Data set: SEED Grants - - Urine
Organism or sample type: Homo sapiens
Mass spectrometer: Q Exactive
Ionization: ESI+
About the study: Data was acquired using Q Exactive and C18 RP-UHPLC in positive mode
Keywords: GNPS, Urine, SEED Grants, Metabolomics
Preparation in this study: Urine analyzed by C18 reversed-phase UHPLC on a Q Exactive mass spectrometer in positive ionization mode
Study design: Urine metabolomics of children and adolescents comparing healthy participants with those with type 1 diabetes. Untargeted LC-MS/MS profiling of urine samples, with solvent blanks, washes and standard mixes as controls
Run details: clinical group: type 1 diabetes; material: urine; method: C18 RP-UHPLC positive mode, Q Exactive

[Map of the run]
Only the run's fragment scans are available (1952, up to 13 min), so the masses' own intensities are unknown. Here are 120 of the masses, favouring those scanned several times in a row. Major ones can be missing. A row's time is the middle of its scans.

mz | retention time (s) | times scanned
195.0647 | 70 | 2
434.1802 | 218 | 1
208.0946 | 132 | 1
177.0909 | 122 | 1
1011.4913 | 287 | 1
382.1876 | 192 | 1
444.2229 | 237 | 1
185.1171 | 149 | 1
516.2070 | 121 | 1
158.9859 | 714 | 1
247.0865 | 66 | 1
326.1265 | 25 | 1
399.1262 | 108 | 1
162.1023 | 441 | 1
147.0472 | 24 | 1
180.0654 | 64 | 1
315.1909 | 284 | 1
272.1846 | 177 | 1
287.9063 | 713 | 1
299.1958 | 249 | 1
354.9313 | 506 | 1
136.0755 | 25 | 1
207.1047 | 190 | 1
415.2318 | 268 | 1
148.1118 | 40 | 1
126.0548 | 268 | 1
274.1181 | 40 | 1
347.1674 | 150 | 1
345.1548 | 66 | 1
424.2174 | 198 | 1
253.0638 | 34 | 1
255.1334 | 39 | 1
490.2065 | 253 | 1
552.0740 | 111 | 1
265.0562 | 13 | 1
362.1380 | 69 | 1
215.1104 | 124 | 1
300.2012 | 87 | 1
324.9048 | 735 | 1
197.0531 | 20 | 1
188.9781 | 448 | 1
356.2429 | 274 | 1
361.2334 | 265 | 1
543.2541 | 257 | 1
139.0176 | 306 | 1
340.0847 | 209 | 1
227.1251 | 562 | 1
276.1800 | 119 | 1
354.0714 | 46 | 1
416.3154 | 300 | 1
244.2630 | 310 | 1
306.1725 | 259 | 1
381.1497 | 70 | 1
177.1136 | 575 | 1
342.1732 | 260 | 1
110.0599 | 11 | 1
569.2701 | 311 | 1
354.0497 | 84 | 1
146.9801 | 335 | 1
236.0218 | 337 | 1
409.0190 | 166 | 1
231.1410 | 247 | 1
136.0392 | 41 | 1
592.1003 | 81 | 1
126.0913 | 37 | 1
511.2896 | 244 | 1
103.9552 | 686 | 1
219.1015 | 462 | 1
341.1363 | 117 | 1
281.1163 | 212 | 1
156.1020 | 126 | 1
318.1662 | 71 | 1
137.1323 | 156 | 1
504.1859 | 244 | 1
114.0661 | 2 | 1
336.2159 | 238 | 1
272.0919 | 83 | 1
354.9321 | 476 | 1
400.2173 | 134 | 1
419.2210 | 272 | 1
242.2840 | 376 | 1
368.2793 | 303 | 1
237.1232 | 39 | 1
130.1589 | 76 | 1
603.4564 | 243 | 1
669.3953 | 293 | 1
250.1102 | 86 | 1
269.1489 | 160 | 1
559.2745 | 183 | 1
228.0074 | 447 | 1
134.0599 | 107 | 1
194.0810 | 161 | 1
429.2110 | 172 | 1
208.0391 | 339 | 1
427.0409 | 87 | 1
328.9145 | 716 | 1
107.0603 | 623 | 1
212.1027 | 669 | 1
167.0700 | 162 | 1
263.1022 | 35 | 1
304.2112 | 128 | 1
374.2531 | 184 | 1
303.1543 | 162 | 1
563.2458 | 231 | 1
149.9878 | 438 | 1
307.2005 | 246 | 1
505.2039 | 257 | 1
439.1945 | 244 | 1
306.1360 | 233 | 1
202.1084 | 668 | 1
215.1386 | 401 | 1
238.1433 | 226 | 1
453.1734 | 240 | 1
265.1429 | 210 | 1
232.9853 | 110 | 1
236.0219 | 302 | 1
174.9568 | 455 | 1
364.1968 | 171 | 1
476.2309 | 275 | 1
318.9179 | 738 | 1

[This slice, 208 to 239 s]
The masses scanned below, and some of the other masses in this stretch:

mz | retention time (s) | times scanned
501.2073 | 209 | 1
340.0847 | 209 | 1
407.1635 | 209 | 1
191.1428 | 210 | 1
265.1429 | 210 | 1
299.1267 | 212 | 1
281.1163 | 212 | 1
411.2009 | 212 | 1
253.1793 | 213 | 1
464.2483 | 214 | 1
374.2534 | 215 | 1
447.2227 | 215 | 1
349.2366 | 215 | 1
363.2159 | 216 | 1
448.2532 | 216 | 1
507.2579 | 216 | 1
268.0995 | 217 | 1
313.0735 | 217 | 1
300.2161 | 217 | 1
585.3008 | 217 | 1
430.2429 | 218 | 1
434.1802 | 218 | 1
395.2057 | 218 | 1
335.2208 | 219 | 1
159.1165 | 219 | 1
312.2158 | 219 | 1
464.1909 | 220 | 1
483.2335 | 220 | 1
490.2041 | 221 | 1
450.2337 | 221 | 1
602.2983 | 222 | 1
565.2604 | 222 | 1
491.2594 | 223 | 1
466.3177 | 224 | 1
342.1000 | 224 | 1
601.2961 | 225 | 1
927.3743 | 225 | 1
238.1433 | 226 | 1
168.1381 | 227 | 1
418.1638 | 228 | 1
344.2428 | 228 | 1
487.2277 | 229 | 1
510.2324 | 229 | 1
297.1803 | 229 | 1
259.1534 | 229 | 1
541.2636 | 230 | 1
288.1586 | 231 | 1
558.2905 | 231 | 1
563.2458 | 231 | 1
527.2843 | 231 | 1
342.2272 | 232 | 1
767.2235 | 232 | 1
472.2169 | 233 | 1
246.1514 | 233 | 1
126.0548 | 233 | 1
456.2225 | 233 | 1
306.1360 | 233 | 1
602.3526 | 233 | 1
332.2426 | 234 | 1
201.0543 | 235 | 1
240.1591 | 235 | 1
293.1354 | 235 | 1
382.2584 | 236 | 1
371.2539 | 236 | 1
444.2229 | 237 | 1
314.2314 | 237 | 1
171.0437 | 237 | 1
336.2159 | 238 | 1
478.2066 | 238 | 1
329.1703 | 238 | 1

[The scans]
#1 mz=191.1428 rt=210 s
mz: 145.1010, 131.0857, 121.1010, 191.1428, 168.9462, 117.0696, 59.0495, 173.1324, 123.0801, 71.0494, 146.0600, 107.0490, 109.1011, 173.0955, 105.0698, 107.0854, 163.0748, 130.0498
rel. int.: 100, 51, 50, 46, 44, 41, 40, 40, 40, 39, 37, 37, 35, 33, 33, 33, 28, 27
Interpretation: The ion is C13H19O+. Estimated probability 1.00.
Peak assignments:
- 59.0495 C3H7O+ (C10H12 lost)
- 71.0494 C4H7O+ (C9H12 lost)
- 105.0698 C8H9+ (C5H10O lost)
- 107.0490 C7H7O+ (C6H12 lost)
- 107.0854 C8H11+ (C5H8O lost)
- 109.1011 C8H13+ (C5H6O lost)
- 117.0696 C9H9+ (C4H10O lost)
- 121.1010 C9H13+ (C4H6O lost)
- 123.0801 C8H11O+ (C5H8 lost)
- 131.0857 C10H11+ (C3H8O lost)
- 145.1010 C11H13+ (C2H6O lost)
- 173.1324 C13H17+ (H2O lost)
- 191.1428 precursor
Candidates for C13H18O [M+H]+, with the chance of each:
- 4-(2,6,6-trimethylcyclohex-2-en-1-ylidene)but-3-en-2-one, CC(=O)C=C=C1C(C)=CCCC1(C)C, p=0.12
- 4-(6,6-dimethyl-2-bicyclo[3.1.1]hept-2-enyl)but-3-en-2-one, CC(=O)C=CC1=CCC2CC1C2(C)C, p=0.04
- other, p=0.84

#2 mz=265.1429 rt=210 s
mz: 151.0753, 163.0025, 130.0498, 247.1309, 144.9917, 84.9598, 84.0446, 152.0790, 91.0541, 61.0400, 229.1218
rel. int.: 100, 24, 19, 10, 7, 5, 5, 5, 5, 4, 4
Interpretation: Tentatively Gamma-CEHC, Cc1c(O)cc2c(c1C)OC(C)(CCC(=O)O)CC2 or a related isomer (C15H20O4, [M+H]+). Estimated probability 0.66.
Peak assignments:
- 91.0541 C7H7+ (C8H14O4 lost)
- 151.0753 C9H11O2+ (C6H10O2 lost)
- 229.1218 C15H17O2+ (2 H2O lost)
Candidates for C15H20O4 [M+H]+, with the chance of each:
- Gamma-CEHC, Cc1c(O)cc2c(c1C)OC(C)(CCC(=O)O)CC2, p=0.18
- Cc1cc(O)c(C)c2c1OC(C)(CCC(=O)O)CC2, p=0.12
- other, p=0.70

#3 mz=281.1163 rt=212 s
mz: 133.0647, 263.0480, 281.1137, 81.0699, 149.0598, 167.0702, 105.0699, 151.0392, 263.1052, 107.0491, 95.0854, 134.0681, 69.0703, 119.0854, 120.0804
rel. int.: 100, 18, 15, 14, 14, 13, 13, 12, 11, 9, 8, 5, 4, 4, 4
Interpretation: The ion is C18H17O3+. Estimated probability 0.98.
Peak assignments:
- 69.0703 C5H9+
- 81.0699 C6H9+
- 95.0854 C7H11+ (C11H6O3 lost)
- 105.0699 C8H9+ (C10H8O3 lost)
- 107.0491 C7H7O+ (C11H10O2 lost)
- 119.0854 C9H11+ (C9H6O3 lost)
- 133.0647 C9H9O+ (C9H8O2 lost)
- 149.0598 C9H9O2+ (C9H8O lost)
- 151.0392 C8H7O3+ (C10H10 lost)
- 167.0702 C9H11O3+ (C9H6 lost)
- 281.1137 precursor

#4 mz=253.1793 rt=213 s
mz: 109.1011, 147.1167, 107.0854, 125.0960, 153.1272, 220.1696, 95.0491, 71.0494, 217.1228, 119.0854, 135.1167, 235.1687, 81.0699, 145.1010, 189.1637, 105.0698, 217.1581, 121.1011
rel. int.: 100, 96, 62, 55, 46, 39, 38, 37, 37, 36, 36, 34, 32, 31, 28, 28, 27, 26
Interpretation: The ion is C15H25O3+. Estimated probability 1.00.
Peak assignments:
- 71.0494 C4H7O+ (C11H18O2 lost)
- 81.0699 C6H9+ (C9H16O3 lost)
- 95.0491 C6H7O+ (C9H18O2 lost)
- 105.0698 C8H9+ (C7H16O3 lost)
- 107.0854 C8H11+ (C7H14O3 lost)
- 109.1011 C8H13+ (C7H12O3 lost)
- 119.0854 C9H11+ (C6H14O3 lost)
- 121.1011 C9H13+ (C6H12O3 lost)
- 125.0960 C8H13O+ (C7H12O2 lost)
- 135.1167 C10H15+ (C5H10O3 lost)
- 147.1167 C11H15+ (C4H10O3 lost)
- 153.1272 C10H17O+ (C5H8O2 lost)
- 189.1637 C14H21+ (CH2O2 + H2O lost)
- 217.1581 C15H21O+ (2 H2O lost)
- 235.1687 C15H23O2+ (H2O lost)

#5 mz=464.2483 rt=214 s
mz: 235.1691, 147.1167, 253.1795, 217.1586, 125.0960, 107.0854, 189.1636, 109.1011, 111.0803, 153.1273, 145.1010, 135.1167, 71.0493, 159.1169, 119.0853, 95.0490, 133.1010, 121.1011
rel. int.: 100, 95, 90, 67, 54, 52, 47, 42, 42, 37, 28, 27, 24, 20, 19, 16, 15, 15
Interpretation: Ion C21H38NO10+, likely [M+NH4]+ of C21H34O10; structure open. Estimated probability 0.97.
Peak assignments:
- 71.0493 C4H7O+
- 95.0490 C6H7O+
- 107.0854 C8H11+
- 109.1011 C8H13+
- 111.0803 C7H11O+
- 119.0853 C9H11+
- 121.1011 C9H13+
- 125.0960 C8H13O+
- 133.1010 C10H13+
- 135.1167 C10H15+
- 145.1010 C11H13+
- 147.1167 C11H15+
- 153.1273 C10H17O+
- 159.1169 C12H15+
- 189.1636 C14H21+
- 217.1586 C15H21O+
- 235.1691 C15H23O2+
- 253.1795 C15H25O3+

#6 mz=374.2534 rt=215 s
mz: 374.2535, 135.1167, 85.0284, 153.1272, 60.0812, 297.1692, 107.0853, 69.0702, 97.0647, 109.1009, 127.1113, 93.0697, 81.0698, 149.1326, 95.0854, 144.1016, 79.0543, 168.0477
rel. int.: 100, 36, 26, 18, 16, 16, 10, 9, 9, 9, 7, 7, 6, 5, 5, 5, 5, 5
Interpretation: Lipid: CAR 12:1;O2 (C19H35NO6, [M+H]+).
Peak assignments:
- 60.0812 C3H10N+
- 69.0702 C5H9+
- 79.0543 C6H7+
- 81.0698 C6H9+
- 85.0284 C4H5O2+
- 93.0697 C7H9+
- 95.0854 C7H11+
- 97.0647 C6H9O+
- 107.0853 C8H11+
- 109.1009 C8H13+
- 127.1113 C8H15O+
- 135.1167 C10H15+
- 144.1016 C7H14NO2+
- 149.1326 C11H17+
- 153.1272 C10H17O+
- 297.1692 C16H25O5+
- 374.2535 precursor

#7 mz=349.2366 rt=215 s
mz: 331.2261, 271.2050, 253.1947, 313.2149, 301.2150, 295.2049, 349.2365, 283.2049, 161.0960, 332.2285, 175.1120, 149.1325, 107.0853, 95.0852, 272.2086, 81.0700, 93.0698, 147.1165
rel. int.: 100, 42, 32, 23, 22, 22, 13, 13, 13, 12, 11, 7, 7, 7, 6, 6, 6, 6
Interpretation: The ion is C21H33O4+. Estimated probability 1.00. Class: Steroids and steroid derivatives.
Peak assignments:
- 81.0700 C6H9+
- 93.0698 C7H9+
- 95.0852 C7H11+
- 107.0853 C8H11+
- 147.1165 C11H15+
- 149.1325 C11H17+
- 161.0960 C11H13O+ (C10H20O3 lost)
- 175.1120 C12H15O+ (C9H18O3 lost)
- 253.1947 C19H25+
- 271.2050 C19H27O+ (C2H6O3 lost)
- 283.2049 C20H27O+
- 295.2049 C21H27O+ (3 H2O lost)
- 301.2150 C20H29O2+ (CH4O2 lost)
- 313.2149 C21H29O2+ (2 H2O lost)
- 331.2261 C21H31O3+ (H2O lost)
- 349.2365 precursor

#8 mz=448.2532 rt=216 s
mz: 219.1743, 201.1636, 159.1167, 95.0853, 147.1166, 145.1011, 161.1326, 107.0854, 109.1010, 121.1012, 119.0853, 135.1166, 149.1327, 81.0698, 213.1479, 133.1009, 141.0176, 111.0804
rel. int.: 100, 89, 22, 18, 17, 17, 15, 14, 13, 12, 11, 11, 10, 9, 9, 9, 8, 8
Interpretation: Ion C21H38NO9+, likely [M+NH4]+ of C21H34O9; structure open. Estimated probability 0.97.
Peak assignments:
- 81.0698 C6H9+
- 95.0853 C7H11+
- 107.0854 C8H11+
- 109.1010 C8H13+
- 111.0804 C7H11O+
- 119.0853 C9H11+
- 121.1012 C9H13+
- 133.1009 C10H13+
- 135.1166 C10H15+
- 141.0176 C6H5O4+
- 145.1011 C11H13+
- 147.1166 C11H15+
- 149.1327 C11H17+
- 159.1167 C12H15+
- 161.1326 C12H17+
- 201.1636 C15H21+
- 213.1479 C12H21O3+
- 219.1743 C15H23O+

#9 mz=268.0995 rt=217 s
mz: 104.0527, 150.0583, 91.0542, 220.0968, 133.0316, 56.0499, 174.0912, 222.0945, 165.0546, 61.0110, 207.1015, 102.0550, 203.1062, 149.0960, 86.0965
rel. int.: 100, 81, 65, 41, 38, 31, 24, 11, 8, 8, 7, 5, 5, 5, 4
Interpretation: Level 2: C13H17NO3S | [M+H]+ | c1cccc(CC(=O)NC(CCSC)C(=O)O)c1.
Peak assignments:
- 56.0499 C3H6N+
- 61.0110 C2H5S+
- 91.0542 C7H7+ benzyl/tropylium
- 102.0550 C4H8NO2+ (C9H10OS lost)
- 104.0527 C4H10NS+ (C9H8O3 lost)
- 133.0316 C5H9O2S+ (piece *C(CCSC)C(=O)O)
- 150.0583 C5H12NO2S+ (piece *NC(CCSC)C(=O)O)
- 174.0912 C11H12NO+ (C2H6O2S lost)
- 220.0968 C12H14NO3+ (CH4S lost)
- 222.0945 C12H16NOS+ (CH2O2 lost)

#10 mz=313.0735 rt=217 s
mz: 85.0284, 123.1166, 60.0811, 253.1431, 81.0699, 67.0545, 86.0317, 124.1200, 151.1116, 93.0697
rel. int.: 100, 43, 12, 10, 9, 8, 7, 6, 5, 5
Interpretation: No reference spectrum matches. No formula scored well. By mass alone: 151.1116 C10H15O+, 123.1166 C9H15+, 93.0697 C7H9+, 85.0284 C4H5O2+, 81.0699 C6H9+, 67.0545 C5H7+, 60.0811 C3H10N+. Possible markers: 85.0284 (the acylcarnitine marker).

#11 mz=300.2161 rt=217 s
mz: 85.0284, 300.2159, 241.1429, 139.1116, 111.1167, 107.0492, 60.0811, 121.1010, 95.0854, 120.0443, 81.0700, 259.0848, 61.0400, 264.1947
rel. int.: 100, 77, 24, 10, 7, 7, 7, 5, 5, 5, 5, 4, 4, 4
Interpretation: Lipid: CAR 9:1 (C16H29NO4, [M+H]+).
Peak assignments:
- 60.0811 C3H10N+
- 81.0700 C6H9+
- 85.0284 C4H5O2+
- 95.0854 C7H11+
- 107.0492 C7H7O+
- 111.1167 C8H15+ (C8H15NO4 lost)
- 120.0443 C7H6NO+
- 121.1010 C9H13+ (C7H17NO4 lost)
- 139.1116 C9H15O+ (C7H15NO3 lost)
- 241.1429 C13H21O4+ (C3H9N lost)
- 264.1947 C16H26NO2+ (2 H2O lost)
- 300.2159 precursor

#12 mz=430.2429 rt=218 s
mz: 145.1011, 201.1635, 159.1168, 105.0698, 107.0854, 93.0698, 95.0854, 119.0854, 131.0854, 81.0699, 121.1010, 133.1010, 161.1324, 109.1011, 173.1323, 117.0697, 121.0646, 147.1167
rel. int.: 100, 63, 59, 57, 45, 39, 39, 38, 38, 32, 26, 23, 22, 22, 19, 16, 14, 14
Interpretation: Ion C21H36NO8+, likely [M+NH4]+ of C21H32O8; structure open. Estimated probability 0.99.
Peak assignments:
- 81.0699 C6H9+
- 93.0698 C7H9+
- 95.0854 C7H11+
- 105.0698 C8H9+
- 107.0854 C8H11+
- 109.1011 C8H13+
- 117.0697 C9H9+
- 119.0854 C9H11+
- 121.0646 C8H9O+
- 121.1010 C9H13+
- 131.0854 C10H11+
- 133.1010 C10H13+
- 145.1011 C11H13+
- 147.1167 C11H15+
- 159.1168 C12H15+
- 161.1324 C12H17+
- 173.1323 C13H17+
- 201.1635 C15H21+

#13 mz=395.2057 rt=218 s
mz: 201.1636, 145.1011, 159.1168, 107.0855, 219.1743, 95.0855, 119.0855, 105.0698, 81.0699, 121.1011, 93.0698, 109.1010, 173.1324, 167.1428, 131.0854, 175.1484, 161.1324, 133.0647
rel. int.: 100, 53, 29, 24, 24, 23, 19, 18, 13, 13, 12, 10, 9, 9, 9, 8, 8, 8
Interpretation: Comes out with scan 8, and together they fit one molecule, C21H34O9, as [M+NH4]+ there and [M+H-2H2O]+ here. That would make the ion C21H31O7+.
Peak assignments:
- 81.0699 C6H9+
- 93.0698 C7H9+
- 95.0855 C7H11+
- 105.0698 C8H9+
- 107.0855 C8H11+
- 109.1010 C8H13+
- 119.0855 C9H11+
- 121.1011 C9H13+
- 131.0854 C10H11+
- 133.0647 C9H9O+
- 145.1011 C11H13+
- 159.1168 C12H15+
- 161.1324 C12H17+
- 167.1428 C11H19O+
- 173.1324 C13H17+
- 175.1484 C13H19+
- 201.1636 C15H21+ (C6H10O7 lost)
- 219.1743 C15H23O+ (C6H8O6 lost)

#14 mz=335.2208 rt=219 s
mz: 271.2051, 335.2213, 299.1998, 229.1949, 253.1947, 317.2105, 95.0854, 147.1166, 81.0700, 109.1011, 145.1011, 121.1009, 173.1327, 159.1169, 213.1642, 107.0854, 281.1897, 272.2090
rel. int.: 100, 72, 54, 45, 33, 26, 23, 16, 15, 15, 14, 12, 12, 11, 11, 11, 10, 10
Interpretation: The ion is C20H31O4+. Estimated probability 1.00.
Peak assignments:
- 81.0700 C6H9+
- 95.0854 C7H11+
- 107.0854 C8H11+
- 109.1011 C8H13+
- 121.1009 C9H13+
- 145.1011 C11H13+ (C9H18O4 lost)
- 147.1166 C11H15+ (C9H16O4 lost)
- 159.1169 C12H15+ (C8H16O4 lost)
- 173.1327 C13H17+ (C7H14O4 lost)
- 213.1642 C16H21+ (C4H10O4 lost)
- 229.1949 C17H25+ (C3H6O4 lost)
- 253.1947 C19H25+
- 271.2051 C19H27O+ (CH2O2 + H2O lost)
- 281.1897 C20H25O+ (3 H2O lost)
- 299.1998 C20H27O2+ (2 H2O lost)
- 317.2105 C20H29O3+ (H2O lost)
- 335.2213 precursor

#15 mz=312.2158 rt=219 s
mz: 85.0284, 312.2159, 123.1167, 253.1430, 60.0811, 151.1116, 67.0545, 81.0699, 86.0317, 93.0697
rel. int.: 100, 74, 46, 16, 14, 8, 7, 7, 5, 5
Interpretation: CAR 10:2, C17H29NO4, [M+H]+; acylcarnitine by its class-specific fragments.
Peak assignments:
- 60.0811 C3H10N+
- 67.0545 C5H7+
- 81.0699 C6H9+
- 85.0284 C4H5O2+
- 93.0697 C7H9+
- 123.1167 C9H15+ (C8H15NO4 lost)
- 151.1116 C10H15O+ (C7H15NO3 lost)
- 253.1430 C14H21O4+ (C3H9N lost)
- 312.2159 precursor

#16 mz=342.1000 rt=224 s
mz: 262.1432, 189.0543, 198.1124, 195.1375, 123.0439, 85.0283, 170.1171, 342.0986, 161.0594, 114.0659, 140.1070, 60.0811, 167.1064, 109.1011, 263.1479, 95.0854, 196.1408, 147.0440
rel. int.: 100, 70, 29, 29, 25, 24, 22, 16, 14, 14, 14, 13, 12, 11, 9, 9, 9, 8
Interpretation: Ion C15H20NO6S+, likely [M+H]+ of C15H19NO6S; structure open. Estimated probability 0.92. Class: Organic sulfuric acids and derivatives.
Peak assignments:
- 60.0811 C3H10N+
- 85.0283 C4H5O2+
- 95.0854 C7H11+
- 109.1011 C8H13+
- 123.0439 C7H7O2+
- 140.1070 C8H14NO+
- 147.0440 C9H7O2+ (C6H13NO4S lost)
- 161.0594 C10H9O2+ (C5H11NO4S lost)
- 167.1064 C10H15O2+ (C5H5NO4S lost)
- 170.1171 C9H16NO2+ (C6H4O4S lost)
- 189.0543 C11H9O3+ (C4H11NO3S lost)
- 195.1375 C12H19O2+ (C3HNO4S lost)
- 198.1124 C10H16NO3+ (C5H4O3S lost)
- 262.1432 C15H20NO3+ (SO3 lost)
- 342.0986 precursor

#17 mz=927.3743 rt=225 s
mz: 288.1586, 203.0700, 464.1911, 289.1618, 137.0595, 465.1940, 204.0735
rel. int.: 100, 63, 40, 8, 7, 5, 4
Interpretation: Tentative composition C46H59N2O18+. This ion alone may not settle the call. Estimated probability 0.56.
Peak assignments:
- 137.0595 C8H9O2+
- 203.0700 C12H11O3+
- 288.1586 C17H22NO3+
- 464.1911 C23H30NO9+

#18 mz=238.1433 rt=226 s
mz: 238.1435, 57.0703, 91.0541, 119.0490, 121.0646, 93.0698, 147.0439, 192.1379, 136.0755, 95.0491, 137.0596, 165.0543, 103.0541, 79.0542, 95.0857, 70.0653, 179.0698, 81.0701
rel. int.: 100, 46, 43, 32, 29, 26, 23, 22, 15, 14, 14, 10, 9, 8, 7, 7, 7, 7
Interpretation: A weak lead: FA 9:4;O2 amide of isobutylamine, C13H19NO3, [M+H]+. Estimated probability 0.52.
Peak assignments:
- 57.0703 C4H9+ (C9H11NO3 lost)
- 70.0653 C4H8N+ (C9H12O3 lost)
- 79.0542 C6H7+ (C7H13NO3 lost)
- 81.0701 C6H9+ (C7H11NO3 lost)
- 91.0541 C7H7+ (C6H13NO3 lost)
- 93.0698 C7H9+ (C6H11NO3 lost)
- 95.0491 C6H7O+ (C7H13NO2 lost)
- 95.0857 C7H11+ (C6H9NO3 lost)
- 103.0541 C8H7+ (C5H13NO3 lost)
- 119.0490 C8H7O+ (C5H13NO2 lost)
- 121.0646 C8H9O+ (C5H11NO2 lost)
- 136.0755 C8H10NO+ (C5H10O2 lost)
- 137.0596 C8H9O2+ (C5H11NO lost)
- 165.0543 C9H9O3+ (C4H11N lost)
- 179.0698 C10H11O3+ (C3H9N lost)
- 192.1379 C12H18NO+ (CH2O2 lost)
- 238.1435 precursor

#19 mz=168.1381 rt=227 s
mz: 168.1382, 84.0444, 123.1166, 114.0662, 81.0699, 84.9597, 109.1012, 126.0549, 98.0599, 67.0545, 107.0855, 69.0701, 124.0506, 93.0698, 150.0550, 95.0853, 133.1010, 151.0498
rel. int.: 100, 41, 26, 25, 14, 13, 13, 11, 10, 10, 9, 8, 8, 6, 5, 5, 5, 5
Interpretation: The ion is C10H18NO+. Estimated probability 1.00.
Peak assignments:
- 67.0545 C5H7+ (C5H11NO lost)
- 69.0701 C5H9+ (C5H9NO lost)
- 81.0699 C6H9+ (C4H9NO lost)
- 84.0444 C4H6NO+ (C6H12 lost)
- 93.0698 C7H9+ (C3H9NO lost)
- 95.0853 C7H11+ (C3H7NO lost)
- 98.0599 C5H8NO+ (C5H10 lost)
- 107.0855 C8H11+ (C2H7NO lost)
- 109.1012 C8H13+ (C2H5NO lost)
- 123.1166 C9H15+ (CH3NO lost)
- 133.1010 C10H13+ (H2O + NH3 lost)
- 168.1382 precursor
Candidates for C10H19NO2 [M+H-H2O]+, with the chance of each:
- Atagabalin, CC1CC(CN)(CC(=O)O)CC1C, p=0.10
- other, p=0.90

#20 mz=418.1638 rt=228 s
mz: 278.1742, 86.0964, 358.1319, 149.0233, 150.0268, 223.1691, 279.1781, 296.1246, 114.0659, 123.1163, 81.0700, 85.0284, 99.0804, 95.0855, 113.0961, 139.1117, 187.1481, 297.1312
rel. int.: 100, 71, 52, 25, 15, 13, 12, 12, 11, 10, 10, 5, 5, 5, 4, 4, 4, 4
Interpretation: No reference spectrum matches. Ranked ion formulas (unconfirmed): C17H28N3O7S+ 0.34. By mass alone: 123.1163 C9H15+, 114.0659 C4H8N3O+, 99.0804 C6H11O+, 95.0855 C7H11+, 86.0964 C5H12N+, 85.0284 C4H5O2+, 81.0700 C6H9+. Possible markers: 86.0964 (leucine or isoleucine immonium).

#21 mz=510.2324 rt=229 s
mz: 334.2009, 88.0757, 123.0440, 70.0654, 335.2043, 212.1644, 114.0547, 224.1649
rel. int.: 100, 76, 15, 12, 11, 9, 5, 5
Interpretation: The ion is C25H36NO10+. Estimated probability 0.94.
Peak assignments:
- 70.0654 C4H8N+
- 88.0757 C4H10NO+
- 114.0547 C5H8NO2+
- 123.0440 C7H7O2+
- 212.1644 C12H22NO2+
- 224.1649 C13H22NO2+
- 334.2009 C19H28NO4+ (C6H8O6 lost)

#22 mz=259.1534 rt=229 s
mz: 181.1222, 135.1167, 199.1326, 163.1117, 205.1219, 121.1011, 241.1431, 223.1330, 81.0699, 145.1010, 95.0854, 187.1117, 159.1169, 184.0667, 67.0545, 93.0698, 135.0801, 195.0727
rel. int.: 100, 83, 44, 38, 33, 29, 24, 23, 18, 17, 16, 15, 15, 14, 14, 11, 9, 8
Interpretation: Ion C13H23O5+, likely [M+H]+ of C13H22O5; structure open. Estimated probability 0.96.
Peak assignments:
- 67.0545 C5H7+ (C8H16O5 lost)
- 81.0699 C6H9+ (C7H14O5 lost)
- 93.0698 C7H9+ (C6H14O5 lost)
- 95.0854 C7H11+ (C6H12O5 lost)
- 121.1011 C9H13+ (C4H10O5 lost)
- 135.0801 C9H11O+
- 135.1167 C10H15+ (C3H8O5 lost)
- 145.1010 C11H13+
- 159.1169 C12H15+
- 163.1117 C11H15O+
- 181.1222 C11H17O2+ (C2H6O3 lost)
- 187.1117 C13H15O+
- 199.1326 C11H19O3+ (C2H4O2 lost)
- 205.1219 C13H17O2+ (3 H2O lost)
- 223.1330 C13H19O3+ (2 H2O lost)
- 241.1431 C13H21O4+ (H2O lost)
Candidates for C13H22O5 [M+H]+, with the chance of each:
- 7-[(2R,5R)-5-(carboxymethyl)oxolan-2-yl]heptanoic acid, O=C(O)CCCCCCC1CCC(CC(=O)O)O1, p=0.38
- other, p=0.62

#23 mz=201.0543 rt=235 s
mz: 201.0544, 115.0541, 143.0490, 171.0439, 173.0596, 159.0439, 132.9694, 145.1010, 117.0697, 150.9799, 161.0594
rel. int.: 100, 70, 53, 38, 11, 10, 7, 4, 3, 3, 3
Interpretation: The ion is C12H9O3+. Estimated probability 1.00.
Peak assignments:
- 115.0541 C9H7+ (C3H2O3 lost)
- 117.0697 C9H9+ (C3O3 lost)
- 143.0490 C10H7O+ (C2H2O2 lost)
- 159.0439 C10H7O2+ (C2H2O lost)
- 171.0439 C11H7O2+ (CH2O lost)
- 173.0596 C11H9O2+ (CO lost)
- 201.0544 precursor

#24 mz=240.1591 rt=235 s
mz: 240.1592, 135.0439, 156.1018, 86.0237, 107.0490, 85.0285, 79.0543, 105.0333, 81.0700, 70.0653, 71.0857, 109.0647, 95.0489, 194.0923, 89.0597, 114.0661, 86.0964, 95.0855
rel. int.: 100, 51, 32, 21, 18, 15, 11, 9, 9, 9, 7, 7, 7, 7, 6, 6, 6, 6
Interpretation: Tentative composition C13H22NO3+. Estimated probability 0.81.
Peak assignments:
- 70.0653 C4H8N+ (C9H14O3 lost)
- 71.0857 C5H11+ (C8H11NO3 lost)
- 79.0543 C6H7+ (C7H15NO3 lost)
- 81.0700 C6H9+ (C7H13NO3 lost)
- 85.0285 C4H5O2+ (C9H17NO lost)
- 86.0237 C3H4NO2+ (C10H18O lost)
- 86.0964 C5H12N+ (C8H10O3 lost)
- 95.0489 C6H7O+ (C7H15NO2 lost)
- 95.0855 C7H11+ (C6H11NO3 lost)
- 105.0333 C7H5O+
- 107.0490 C7H7O+ (C6H15NO2 lost)
- 109.0647 C7H9O+ (C6H13NO2 lost)
- 156.1018 C8H14NO2+ (C5H8O lost)
- 240.1592 precursor

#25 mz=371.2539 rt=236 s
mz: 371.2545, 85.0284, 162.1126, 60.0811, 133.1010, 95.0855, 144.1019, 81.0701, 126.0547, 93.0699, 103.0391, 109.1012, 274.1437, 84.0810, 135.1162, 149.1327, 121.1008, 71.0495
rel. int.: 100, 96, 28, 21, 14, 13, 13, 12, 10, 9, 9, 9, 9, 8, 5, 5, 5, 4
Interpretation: Tentative composition C19H35N2O5+. Estimated probability 0.68.
Peak assignments:
- 60.0811 C3H10N+
- 71.0495 C4H7O+
- 81.0701 C6H9+
- 84.0810 C5H10N+
- 85.0284 C4H5O2+
- 93.0699 C7H9+
- 95.0855 C7H11+
- 103.0391 C4H7O3+
- 109.1012 C8H13+
- 121.1008 C9H13+
- 126.0547 C6H8NO2+
- 133.1010 C10H13+
- 135.1162 C10H15+
- 144.1019 C7H14NO2+
- 149.1327 C11H17+
- 162.1126 C7H16NO3+
- 371.2545 precursor

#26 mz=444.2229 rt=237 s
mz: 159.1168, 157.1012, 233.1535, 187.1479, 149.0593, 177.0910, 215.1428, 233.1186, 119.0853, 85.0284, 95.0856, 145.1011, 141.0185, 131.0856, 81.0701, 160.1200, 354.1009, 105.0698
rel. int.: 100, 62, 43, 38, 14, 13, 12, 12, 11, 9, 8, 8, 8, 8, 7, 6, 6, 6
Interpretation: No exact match. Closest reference: sonchuside A, CC1=CCC(OC2OC(CO)C(O)C(O)C2O)C(C)=CC2OC(=O)C(C)C2CC1 ([M+NH4]+ 430.2435), shifted by +13.9793 (+O -H2). Likely C21H30O9, observed as [M+NH4]+. Treat the relationship as a lead only.
Peak assignments:
- 81.0701 C6H9+
- 105.0698 C8H9+
- 119.0853 C9H11+
- 131.0856 C10H11+
- 145.1011 C11H13+
- 149.0593 C9H9O2+
- 157.1012 C12H13+
- 159.1168 C12H15+
- 177.0910 C11H13O2+
- 187.1479 C14H19+
- 215.1428 C15H19O+
- 233.1535 C15H21O2+

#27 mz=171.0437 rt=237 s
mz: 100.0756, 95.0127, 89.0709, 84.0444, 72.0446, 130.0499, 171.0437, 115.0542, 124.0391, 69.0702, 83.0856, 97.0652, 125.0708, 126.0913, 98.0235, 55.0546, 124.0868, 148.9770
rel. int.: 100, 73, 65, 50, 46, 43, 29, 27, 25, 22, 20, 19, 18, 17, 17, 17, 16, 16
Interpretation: The ion is C11H7O2+. Possibly formed in the source. Much of the strong signal is not assigned to this ion.

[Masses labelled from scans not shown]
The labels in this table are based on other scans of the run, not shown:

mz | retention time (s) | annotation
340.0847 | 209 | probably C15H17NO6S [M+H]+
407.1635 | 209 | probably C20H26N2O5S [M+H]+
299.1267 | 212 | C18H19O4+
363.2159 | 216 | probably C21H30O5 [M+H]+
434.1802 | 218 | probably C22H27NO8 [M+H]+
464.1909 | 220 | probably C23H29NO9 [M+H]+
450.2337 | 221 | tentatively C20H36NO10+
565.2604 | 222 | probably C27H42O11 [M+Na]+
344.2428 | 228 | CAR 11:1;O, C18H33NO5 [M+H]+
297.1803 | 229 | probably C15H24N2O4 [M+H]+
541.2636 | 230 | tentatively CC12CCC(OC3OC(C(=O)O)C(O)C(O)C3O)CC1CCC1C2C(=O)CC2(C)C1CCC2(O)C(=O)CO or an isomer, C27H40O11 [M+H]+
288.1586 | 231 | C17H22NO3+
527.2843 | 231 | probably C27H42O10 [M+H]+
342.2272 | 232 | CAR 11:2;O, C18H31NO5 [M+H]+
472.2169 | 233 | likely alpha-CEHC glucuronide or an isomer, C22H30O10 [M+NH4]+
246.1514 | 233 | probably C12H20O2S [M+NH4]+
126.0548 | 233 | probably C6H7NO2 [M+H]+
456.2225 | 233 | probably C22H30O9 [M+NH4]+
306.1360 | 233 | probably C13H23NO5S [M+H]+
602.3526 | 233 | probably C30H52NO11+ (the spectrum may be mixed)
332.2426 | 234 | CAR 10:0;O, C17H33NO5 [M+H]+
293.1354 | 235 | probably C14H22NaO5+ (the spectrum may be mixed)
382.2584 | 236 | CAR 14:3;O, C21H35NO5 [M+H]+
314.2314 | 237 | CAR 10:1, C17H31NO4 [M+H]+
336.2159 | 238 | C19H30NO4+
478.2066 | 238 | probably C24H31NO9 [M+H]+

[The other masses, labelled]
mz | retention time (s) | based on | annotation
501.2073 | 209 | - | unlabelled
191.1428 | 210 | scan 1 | C13H19O+
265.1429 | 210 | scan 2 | tentatively Gamma-CEHC or an isomer, C15H20O4 [M+H]+
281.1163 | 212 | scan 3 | C18H17O3+
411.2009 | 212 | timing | probably [M+H-2H2O]+ of the molecule that gives 464.2483 (C21H34O10)
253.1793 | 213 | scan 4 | C15H25O3+
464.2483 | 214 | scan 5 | probably C21H34O10 [M+NH4]+
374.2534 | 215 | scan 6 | CAR 12:1;O2, C19H35NO6 [M+H]+
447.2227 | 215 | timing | probably [M+H]+ of the molecule that gives 464.2483 (C21H34O10)
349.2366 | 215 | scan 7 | C21H33O4+
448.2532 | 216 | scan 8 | probably C21H34O9 [M+NH4]+
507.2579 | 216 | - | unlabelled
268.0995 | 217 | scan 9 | putatively CSCCC(NC(=O)Cc1ccccc1)C(=O)O, C13H17NO3S [M+H]+
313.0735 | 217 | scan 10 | unlabelled
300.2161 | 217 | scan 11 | CAR 9:1, C16H29NO4 [M+H]+
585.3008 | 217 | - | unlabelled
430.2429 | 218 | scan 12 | probably C21H32O8 [M+NH4]+
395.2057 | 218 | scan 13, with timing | probably [M+H-2H2O]+ of the molecule that gives 448.2532 (C21H34O9)
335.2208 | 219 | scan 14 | C20H31O4+
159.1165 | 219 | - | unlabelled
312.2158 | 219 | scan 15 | CAR 10:2, C17H29NO4 [M+H]+
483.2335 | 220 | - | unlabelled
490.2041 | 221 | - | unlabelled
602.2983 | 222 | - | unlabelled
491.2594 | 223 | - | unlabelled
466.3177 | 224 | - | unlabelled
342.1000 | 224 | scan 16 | probably C15H19NO6S [M+H]+
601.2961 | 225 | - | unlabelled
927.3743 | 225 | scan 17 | tentatively C46H59N2O18+
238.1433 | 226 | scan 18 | tentatively FA 9:4;O2 amide of isobutylamine, C13H19NO3 [M+H]+
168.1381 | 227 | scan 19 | C10H18NO+
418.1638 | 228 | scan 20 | unlabelled
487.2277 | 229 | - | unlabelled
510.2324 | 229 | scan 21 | C25H36NO10+
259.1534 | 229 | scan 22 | probably C13H22O5 [M+H]+
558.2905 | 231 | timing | probably [M+NH4]+ of the molecule that gives 541.2636 (C27H40O11)
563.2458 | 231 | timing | probably [M+Na]+ of the molecule that gives 541.2636 (C27H40O11)
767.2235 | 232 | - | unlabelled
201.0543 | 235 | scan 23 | C12H9O3+
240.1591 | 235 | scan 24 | tentatively C13H22NO3+
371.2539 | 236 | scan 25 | tentatively C19H35N2O5+
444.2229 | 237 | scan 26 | probably C21H30O9 [M+NH4]+
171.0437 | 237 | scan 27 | probably C11H7O2+ (the spectrum may be mixed)
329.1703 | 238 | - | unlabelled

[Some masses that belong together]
- At 214 s, 3 masses probably come from one molecule, C21H34O10: 464.2483 [M+NH4]+, 447.2227 [M+H]+ and 411.2009 [M+H-2H2O]+.
- At 216 s, 2 masses probably come from one molecule, C21H34O9: 448.2532 [M+NH4]+ and 395.2057 [M+H-2H2O]+.
- At 230 s, 3 masses probably come from one molecule, tentatively CC12CCC(OC3OC(C(=O)O)C(O)C(O)C3O)CC1CCC1C2C(=O)CC2(C)C1CCC2(O)C(=O)CO or an isomer (C27H40O11): 541.2636 [M+H]+, 563.2458 [M+Na]+ and 558.2905 [M+NH4]+.